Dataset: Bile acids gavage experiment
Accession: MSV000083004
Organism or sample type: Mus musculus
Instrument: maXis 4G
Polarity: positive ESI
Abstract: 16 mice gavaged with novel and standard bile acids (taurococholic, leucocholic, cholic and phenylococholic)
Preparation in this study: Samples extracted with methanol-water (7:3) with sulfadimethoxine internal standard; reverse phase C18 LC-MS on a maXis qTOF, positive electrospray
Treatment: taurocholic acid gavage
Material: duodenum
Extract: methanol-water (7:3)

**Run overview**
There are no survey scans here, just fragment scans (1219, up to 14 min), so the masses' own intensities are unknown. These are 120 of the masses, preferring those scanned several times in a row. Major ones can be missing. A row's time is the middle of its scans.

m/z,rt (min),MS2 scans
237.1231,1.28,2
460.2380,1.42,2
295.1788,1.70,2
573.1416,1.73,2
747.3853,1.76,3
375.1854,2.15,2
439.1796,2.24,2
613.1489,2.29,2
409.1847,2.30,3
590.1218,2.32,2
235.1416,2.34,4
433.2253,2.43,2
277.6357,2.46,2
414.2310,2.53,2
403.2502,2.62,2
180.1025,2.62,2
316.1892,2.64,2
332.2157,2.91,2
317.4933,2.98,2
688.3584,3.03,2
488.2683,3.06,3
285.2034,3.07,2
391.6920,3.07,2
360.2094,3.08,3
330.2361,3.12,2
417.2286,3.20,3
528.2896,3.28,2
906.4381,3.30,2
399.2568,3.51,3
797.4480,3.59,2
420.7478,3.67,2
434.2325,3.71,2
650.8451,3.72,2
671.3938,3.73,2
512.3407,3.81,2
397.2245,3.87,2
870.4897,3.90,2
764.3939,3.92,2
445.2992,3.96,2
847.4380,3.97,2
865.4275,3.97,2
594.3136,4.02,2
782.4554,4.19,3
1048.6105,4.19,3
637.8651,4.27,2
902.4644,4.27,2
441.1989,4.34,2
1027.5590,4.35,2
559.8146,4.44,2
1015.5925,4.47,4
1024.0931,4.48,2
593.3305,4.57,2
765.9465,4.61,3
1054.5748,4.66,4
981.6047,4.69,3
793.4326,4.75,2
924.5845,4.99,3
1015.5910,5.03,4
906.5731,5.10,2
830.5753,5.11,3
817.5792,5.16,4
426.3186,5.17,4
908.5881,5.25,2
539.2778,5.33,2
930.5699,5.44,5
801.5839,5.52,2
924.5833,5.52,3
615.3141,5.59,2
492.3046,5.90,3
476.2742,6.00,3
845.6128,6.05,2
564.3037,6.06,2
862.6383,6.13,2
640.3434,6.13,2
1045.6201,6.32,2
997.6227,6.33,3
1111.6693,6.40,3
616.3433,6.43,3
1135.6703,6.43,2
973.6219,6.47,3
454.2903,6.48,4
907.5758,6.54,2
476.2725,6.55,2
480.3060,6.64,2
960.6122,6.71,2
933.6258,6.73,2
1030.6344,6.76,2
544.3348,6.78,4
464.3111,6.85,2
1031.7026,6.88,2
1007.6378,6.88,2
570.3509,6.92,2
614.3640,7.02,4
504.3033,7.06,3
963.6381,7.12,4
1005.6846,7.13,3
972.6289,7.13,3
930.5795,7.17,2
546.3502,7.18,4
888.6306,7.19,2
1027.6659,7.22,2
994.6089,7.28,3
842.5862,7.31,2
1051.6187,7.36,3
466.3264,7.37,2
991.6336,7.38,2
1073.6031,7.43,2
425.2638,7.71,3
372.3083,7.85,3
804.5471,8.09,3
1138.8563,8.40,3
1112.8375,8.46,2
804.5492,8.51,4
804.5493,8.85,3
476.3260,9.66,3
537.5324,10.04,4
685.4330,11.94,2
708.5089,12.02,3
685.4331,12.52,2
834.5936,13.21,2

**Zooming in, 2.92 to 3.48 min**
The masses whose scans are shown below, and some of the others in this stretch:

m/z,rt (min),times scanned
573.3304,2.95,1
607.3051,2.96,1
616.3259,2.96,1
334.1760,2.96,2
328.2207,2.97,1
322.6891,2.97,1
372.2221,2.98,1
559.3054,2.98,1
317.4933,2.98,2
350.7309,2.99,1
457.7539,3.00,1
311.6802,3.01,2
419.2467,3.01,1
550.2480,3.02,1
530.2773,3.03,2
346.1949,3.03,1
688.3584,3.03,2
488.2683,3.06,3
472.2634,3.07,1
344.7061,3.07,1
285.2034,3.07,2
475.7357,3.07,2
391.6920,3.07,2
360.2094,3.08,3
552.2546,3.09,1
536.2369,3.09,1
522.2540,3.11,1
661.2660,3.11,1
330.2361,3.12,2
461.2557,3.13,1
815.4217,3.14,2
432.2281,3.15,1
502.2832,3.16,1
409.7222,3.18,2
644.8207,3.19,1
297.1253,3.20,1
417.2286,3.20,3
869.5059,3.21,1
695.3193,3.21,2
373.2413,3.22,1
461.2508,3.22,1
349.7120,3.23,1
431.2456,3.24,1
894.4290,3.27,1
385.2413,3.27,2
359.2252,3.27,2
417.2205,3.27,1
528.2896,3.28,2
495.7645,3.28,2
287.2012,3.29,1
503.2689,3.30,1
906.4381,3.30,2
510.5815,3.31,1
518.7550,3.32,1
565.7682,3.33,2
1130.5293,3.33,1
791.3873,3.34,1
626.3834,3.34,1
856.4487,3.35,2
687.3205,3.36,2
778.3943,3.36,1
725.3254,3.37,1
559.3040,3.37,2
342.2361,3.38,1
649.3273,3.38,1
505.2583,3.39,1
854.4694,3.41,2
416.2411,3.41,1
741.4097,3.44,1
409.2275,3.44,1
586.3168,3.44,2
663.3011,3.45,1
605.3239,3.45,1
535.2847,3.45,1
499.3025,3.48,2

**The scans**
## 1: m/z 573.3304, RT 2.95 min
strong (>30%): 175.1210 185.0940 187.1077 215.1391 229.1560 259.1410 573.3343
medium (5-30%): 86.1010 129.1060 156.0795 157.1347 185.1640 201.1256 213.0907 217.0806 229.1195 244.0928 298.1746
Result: Low-mass fragments fit 157.1347 C8H17N2O+.

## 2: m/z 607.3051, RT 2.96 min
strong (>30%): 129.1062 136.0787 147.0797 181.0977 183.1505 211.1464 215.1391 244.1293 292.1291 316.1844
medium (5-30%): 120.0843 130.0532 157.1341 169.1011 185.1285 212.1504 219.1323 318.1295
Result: Ion C28H43N6O9+, likely [M+H]+ of C28H42N6O9; structure open. This scan alone may not settle the call.
Ranked candidates for C28H42N6O9 [M+H]+: 0.07 CC(C)CC(NC(=O)C1CCCN1C(=O)C(CCC(N)=O)NC(=O)C(N)Cc1ccc(O)cc1)C(=O)NC(CO)C(=O)O (in silico); 0.04 CCC(C)C(NC(=O)C1CCCN1C(=O)C(CCC(N)=O)NC(=O)C(N)Cc1ccc(O)cc1)C(=O)NC(CO)C(=O)O (in silico); 0.89 something else
Peak assignments: 130.0532 C8H6N2+•; 147.0797 C8H9N3+•; 157.1341 C8H17N2O+; 169.1011 C13H13+; 181.0977 C9H13N2O2+; 183.1505 C10H19N2O+; 185.1285 C9H17N2O2+; 215.1391 C10H19N2O3+; 244.1293 C10H18N3O4+; 316.1844 C9H26N5O7+

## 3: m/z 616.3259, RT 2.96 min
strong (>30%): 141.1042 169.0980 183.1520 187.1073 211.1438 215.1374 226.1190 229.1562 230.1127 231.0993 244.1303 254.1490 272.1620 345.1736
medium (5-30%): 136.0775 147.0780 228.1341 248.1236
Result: Low-mass fragments fit 169.0980 C8H13N2O2+.

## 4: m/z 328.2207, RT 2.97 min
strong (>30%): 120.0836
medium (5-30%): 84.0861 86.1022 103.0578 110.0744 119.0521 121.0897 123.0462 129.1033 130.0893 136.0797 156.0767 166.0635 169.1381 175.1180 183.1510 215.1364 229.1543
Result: Ion formula probably C16H30N3O4+. This scan alone may not settle the call. Much of the strong signal is not assigned to this ion.

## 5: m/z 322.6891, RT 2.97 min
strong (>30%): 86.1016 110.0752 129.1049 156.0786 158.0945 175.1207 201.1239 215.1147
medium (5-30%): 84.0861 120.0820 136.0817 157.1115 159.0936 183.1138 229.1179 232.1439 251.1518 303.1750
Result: Low-mass fragments fit 120.0820 C8H10N+.

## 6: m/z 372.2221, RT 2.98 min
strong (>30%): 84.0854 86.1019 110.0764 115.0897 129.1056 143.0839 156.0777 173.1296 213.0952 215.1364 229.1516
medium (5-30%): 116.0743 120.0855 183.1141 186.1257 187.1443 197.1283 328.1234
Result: No confident match or formula.

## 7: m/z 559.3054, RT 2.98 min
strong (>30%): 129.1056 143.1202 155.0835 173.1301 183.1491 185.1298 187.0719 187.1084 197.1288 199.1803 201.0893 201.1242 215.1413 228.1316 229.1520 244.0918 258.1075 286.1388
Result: Ion C24H43N6O9+, likely [M+H]+ of C24H42N6O9; structure open. This scan alone may not settle the call.
Peak assignments: 173.1301 C8H17N2O2+; 183.1491 C10H19N2O+; 185.1298 C9H17N2O2+; 187.0719 C7H11N2O4+; 187.1084 C8H15N2O3+; 197.1288 C10H17N2O2+; 201.0893 C9H9N6+; 201.1242 C9H17N2O3+; 228.1316 C5H18N5O5+

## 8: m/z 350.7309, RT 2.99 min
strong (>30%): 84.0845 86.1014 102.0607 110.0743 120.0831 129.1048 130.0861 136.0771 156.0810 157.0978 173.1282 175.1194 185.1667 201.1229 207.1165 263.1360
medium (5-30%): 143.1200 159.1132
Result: No annotation.

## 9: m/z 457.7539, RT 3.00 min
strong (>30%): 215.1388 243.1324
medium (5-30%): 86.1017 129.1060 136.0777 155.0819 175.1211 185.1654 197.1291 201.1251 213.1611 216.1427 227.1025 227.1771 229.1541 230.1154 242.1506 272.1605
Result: Unassigned.

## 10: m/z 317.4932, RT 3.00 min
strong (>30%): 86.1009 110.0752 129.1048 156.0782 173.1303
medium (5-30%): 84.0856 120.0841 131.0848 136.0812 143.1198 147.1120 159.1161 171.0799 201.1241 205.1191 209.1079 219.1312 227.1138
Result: Not annotated.

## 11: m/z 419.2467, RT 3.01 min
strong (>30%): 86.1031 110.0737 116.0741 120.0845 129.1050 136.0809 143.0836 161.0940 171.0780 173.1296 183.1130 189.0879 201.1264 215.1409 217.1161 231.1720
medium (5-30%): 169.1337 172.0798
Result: Ion formula probably C18H35N4O7+.
Ranked candidates for C18H34N4O7 [M+H]+: 0.10 CC(C)CC(NC(=O)C(NC(=O)C(NC(=O)C(N)CO)C(C)O)C(C)C)C(=O)O; 0.04 CCC(C)C(NC(=O)C(NC(=O)C(NC(=O)C(N)CO)C(C)O)C(C)C)C(=O)O (in silico); 0.86 something else
Peak assignments: 169.1337 C9H17N2O+; 171.0780 C7H11N2O3+; 173.1296 C8H17N2O2+; 183.1130 C9H15N2O2+; 189.0879 C7H13N2O4+; 201.1264 C12H15N3+•; 215.1409 C10H19N2O3+; 231.1720 C11H23N2O3+

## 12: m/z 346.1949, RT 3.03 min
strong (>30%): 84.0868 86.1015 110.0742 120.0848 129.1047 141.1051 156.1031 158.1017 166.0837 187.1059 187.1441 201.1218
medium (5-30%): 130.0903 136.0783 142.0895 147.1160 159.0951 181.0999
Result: Ion formula C15H28N3O6+; adduct and structure open. This scan alone may not settle the call. Much of the strong signal is not assigned to this ion.

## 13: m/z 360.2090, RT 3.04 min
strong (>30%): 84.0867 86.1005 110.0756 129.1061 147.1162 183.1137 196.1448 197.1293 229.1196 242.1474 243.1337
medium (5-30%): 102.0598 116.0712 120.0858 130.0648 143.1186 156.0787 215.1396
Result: Ion formula probably C16H30N3O6+. This scan alone may not settle the call.

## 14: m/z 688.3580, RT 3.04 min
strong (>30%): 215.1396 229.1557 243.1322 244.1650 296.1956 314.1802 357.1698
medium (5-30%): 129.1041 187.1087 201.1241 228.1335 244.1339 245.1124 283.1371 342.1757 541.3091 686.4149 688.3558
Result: Unknown.

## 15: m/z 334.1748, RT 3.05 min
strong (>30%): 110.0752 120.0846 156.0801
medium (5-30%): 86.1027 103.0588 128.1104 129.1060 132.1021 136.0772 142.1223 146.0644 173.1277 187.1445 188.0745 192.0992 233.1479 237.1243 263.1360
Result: Ion formula probably C17H24N3O4+. This ion alone may not settle the call. Much of the strong signal is not assigned to this ion.

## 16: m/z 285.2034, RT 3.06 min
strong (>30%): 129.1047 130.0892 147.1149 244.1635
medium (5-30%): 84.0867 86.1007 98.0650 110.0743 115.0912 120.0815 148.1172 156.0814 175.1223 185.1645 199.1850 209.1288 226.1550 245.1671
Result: Unknown.

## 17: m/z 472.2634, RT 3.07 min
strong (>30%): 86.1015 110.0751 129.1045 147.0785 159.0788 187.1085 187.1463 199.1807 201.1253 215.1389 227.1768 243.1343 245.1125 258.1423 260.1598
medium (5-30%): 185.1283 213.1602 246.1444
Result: Not annotated.

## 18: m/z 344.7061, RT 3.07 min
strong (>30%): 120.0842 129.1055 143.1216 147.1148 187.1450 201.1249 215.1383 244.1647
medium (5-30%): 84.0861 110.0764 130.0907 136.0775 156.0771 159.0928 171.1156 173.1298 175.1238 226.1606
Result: No confident match or formula.

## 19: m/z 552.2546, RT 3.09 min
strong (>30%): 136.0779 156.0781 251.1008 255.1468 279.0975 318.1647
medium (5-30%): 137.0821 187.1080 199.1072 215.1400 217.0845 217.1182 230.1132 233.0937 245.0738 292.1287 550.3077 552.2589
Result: Ion C25H36N5O9+, likely [M+H]+ of C25H35N5O9; structure open. What was isolated is the M+2 isotope of that ion.

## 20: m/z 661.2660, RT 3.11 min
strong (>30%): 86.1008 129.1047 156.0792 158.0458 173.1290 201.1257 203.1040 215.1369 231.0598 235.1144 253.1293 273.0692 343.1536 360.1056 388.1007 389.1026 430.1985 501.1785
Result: Not annotated.

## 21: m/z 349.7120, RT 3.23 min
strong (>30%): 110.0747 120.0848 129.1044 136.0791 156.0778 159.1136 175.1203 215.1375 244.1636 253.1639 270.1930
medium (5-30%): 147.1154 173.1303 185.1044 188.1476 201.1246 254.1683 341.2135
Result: Not annotated.

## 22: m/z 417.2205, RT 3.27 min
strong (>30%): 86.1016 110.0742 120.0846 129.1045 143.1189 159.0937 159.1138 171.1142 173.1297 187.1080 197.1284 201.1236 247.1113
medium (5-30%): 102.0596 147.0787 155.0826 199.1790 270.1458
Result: Low-mass fragments fit 159.1138 C7H15N2O2+, 143.1189 C7H15N2O+.

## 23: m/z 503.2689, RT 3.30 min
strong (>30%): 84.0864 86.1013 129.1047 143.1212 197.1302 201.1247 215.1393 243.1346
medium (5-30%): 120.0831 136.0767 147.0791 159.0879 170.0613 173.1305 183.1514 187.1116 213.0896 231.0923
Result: Ion formula probably C22H39N4O9+.
Ranked candidates for C22H38N4O9 [M+H]+: 0.15 CC(C)CC(N)C(=O)NC(CCC(=O)O)C(=O)NC(CCC(=O)O)C(=O)NC(CC(C)C)C(=O)O; 0.85 something else
Peak assignments: 136.0767 C8H10NO+; 147.0791 C8H9N3+•; 159.0879 C5H11N4O2+; 170.0613 C11H8NO+; 187.1116 C13H15O+; 197.1302 C10H17N2O2+; 201.1247 C9H17N2O3+; 213.0896 C12H11N3O+•; 215.1393 C10H19N2O3+; 231.0923 C16H11N2+; 243.1346 C11H19N2O4+

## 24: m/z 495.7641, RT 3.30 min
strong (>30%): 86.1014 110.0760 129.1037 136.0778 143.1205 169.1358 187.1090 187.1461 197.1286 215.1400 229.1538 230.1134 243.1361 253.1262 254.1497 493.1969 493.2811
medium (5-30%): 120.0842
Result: Not annotated.

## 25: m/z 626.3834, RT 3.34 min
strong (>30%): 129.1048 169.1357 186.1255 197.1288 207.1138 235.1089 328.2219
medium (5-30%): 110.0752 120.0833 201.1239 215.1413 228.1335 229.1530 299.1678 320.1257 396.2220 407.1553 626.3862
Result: Ion C29H52N7O8+, likely [M+H]+ of C29H51N7O8; structure open. This scan alone may not settle the call.
Peak assignments: 197.1288 C10H17N2O2+; 201.1239 C9H17N2O3+; 207.1138 C11H15N2O2+; 228.1335 C8H16N6O2+•; 235.1089 C12H15N2O3+; 299.1678 C8H23N6O6+; 328.2219 C11H30N5O6+; 396.2220 C13H30N7O7+; 626.3862 C29H52N7O8+ (precursor)

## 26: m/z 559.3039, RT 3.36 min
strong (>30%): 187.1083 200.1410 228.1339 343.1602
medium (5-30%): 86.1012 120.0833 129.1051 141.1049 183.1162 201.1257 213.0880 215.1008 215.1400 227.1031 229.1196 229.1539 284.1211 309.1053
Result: Ion C24H43N6O9+, likely [M+H]+ of C24H42N6O9; structure open.
Ranked candidates for C24H42N6O9 [M+H]+: 0.15 CC(C)CC(NC(=O)C(N)CC(N)=O)C(=O)NC(CC(=O)O)C(=O)NC(C(=O)NC(C(=O)O)C(C)C)C(C)C (in silico); 0.85 something else
Peak assignments: 187.1083 C8H15N2O3+; 200.1410 C9H18N3O2+; 215.1400 C10H19N2O3+; 227.1031 C10H15N2O4+; 228.1339 C8H16N6O2+•; 284.1211 C7H18N5O7+; 309.1053 C9H17N4O8+

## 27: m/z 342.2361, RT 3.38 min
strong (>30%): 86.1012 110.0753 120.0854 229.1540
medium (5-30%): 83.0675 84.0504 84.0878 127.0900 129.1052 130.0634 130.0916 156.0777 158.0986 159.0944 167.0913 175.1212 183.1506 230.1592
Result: Ion C17H32N3O4+, likely [M+H]+ of C17H31N3O4; structure open. Much of the strong signal is not assigned to this ion.

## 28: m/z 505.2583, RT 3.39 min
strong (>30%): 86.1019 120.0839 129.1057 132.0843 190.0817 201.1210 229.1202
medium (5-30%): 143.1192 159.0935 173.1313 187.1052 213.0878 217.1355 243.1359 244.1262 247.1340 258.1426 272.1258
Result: Low-mass fragments fit 143.1192 C7H15N2O+.

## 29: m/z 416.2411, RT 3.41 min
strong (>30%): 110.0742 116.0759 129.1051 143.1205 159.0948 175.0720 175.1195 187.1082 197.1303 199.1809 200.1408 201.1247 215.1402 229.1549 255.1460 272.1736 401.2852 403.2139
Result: No confident match or formula.

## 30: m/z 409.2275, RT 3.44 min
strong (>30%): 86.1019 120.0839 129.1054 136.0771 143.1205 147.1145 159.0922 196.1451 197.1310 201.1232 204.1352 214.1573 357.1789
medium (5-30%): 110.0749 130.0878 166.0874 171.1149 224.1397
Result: Low-mass fragments fit 166.0874 C9H12NO2+, 159.0922 C10H11N2+.

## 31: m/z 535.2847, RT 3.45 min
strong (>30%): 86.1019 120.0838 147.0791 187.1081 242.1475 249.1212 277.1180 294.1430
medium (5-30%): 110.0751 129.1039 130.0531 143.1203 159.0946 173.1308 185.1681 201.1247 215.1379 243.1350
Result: Ion C25H39N6O7+, likely [M+H]+ of C25H38N6O7; structure open.
Peak assignments: 130.0531 C8H6N2+•; 147.0791 C8H9N3+•; 187.1081 C8H15N2O3+; 201.1247 C9H17N2O3+; 242.1475 C6H20N5O5+; 249.1212 C8H17N4O5+

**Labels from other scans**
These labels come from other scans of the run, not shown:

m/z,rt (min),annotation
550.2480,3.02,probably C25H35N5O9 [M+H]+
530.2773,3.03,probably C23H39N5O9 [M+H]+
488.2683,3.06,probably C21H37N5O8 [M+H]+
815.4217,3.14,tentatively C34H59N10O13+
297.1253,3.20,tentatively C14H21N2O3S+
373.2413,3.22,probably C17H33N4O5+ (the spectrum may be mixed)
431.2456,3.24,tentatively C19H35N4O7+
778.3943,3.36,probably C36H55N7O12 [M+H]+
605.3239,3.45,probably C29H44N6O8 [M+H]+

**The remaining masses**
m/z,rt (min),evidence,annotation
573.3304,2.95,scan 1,unknown
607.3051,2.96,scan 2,probably C28H42N6O9 [M+H]+
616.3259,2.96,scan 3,unknown
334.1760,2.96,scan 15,tentatively C17H24N3O4+ (the spectrum may be mixed)
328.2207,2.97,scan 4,tentatively C16H30N3O4+ (the spectrum may be mixed)
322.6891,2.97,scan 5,unknown
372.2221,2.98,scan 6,unknown
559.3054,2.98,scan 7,probably C24H42N6O9 [M+H]+
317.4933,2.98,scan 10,unknown
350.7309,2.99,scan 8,unknown
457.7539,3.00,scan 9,unknown
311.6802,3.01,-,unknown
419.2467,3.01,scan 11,tentatively C18H35N4O7+
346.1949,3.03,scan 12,probably C15H28N3O6+ (the spectrum may be mixed)
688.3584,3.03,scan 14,unknown
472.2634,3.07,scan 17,unknown
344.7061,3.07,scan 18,unknown
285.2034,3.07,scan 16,unknown
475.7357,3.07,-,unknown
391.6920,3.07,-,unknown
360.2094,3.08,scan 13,tentatively C16H30N3O6+
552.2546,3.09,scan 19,perhaps an isotope peak of C25H36N5O9+
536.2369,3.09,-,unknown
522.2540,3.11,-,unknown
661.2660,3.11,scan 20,unknown
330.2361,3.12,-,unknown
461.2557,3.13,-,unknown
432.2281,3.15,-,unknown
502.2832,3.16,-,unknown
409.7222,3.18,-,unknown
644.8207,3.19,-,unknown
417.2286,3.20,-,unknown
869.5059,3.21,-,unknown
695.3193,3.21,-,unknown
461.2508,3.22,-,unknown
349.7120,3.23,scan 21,unknown
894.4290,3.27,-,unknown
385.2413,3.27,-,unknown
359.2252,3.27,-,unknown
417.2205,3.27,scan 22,unknown
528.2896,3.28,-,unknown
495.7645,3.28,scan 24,unknown
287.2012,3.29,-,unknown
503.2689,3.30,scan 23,tentatively C22H39N4O9+
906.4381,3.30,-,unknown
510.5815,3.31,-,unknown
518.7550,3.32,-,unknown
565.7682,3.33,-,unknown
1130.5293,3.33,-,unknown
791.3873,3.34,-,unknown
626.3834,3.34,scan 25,probably C29H51N7O8 [M+H]+
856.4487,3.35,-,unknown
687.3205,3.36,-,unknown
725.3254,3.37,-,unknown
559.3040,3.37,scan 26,probably C24H42N6O9 [M+H]+
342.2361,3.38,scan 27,probably C17H31N3O4 [M+H]+ (the spectrum may be mixed)
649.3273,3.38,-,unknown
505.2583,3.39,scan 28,unknown
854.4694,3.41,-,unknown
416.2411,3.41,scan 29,unknown
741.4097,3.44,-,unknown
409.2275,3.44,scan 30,unknown
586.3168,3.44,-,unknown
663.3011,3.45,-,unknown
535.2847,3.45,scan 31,probably C25H38N6O7 [M+H]+
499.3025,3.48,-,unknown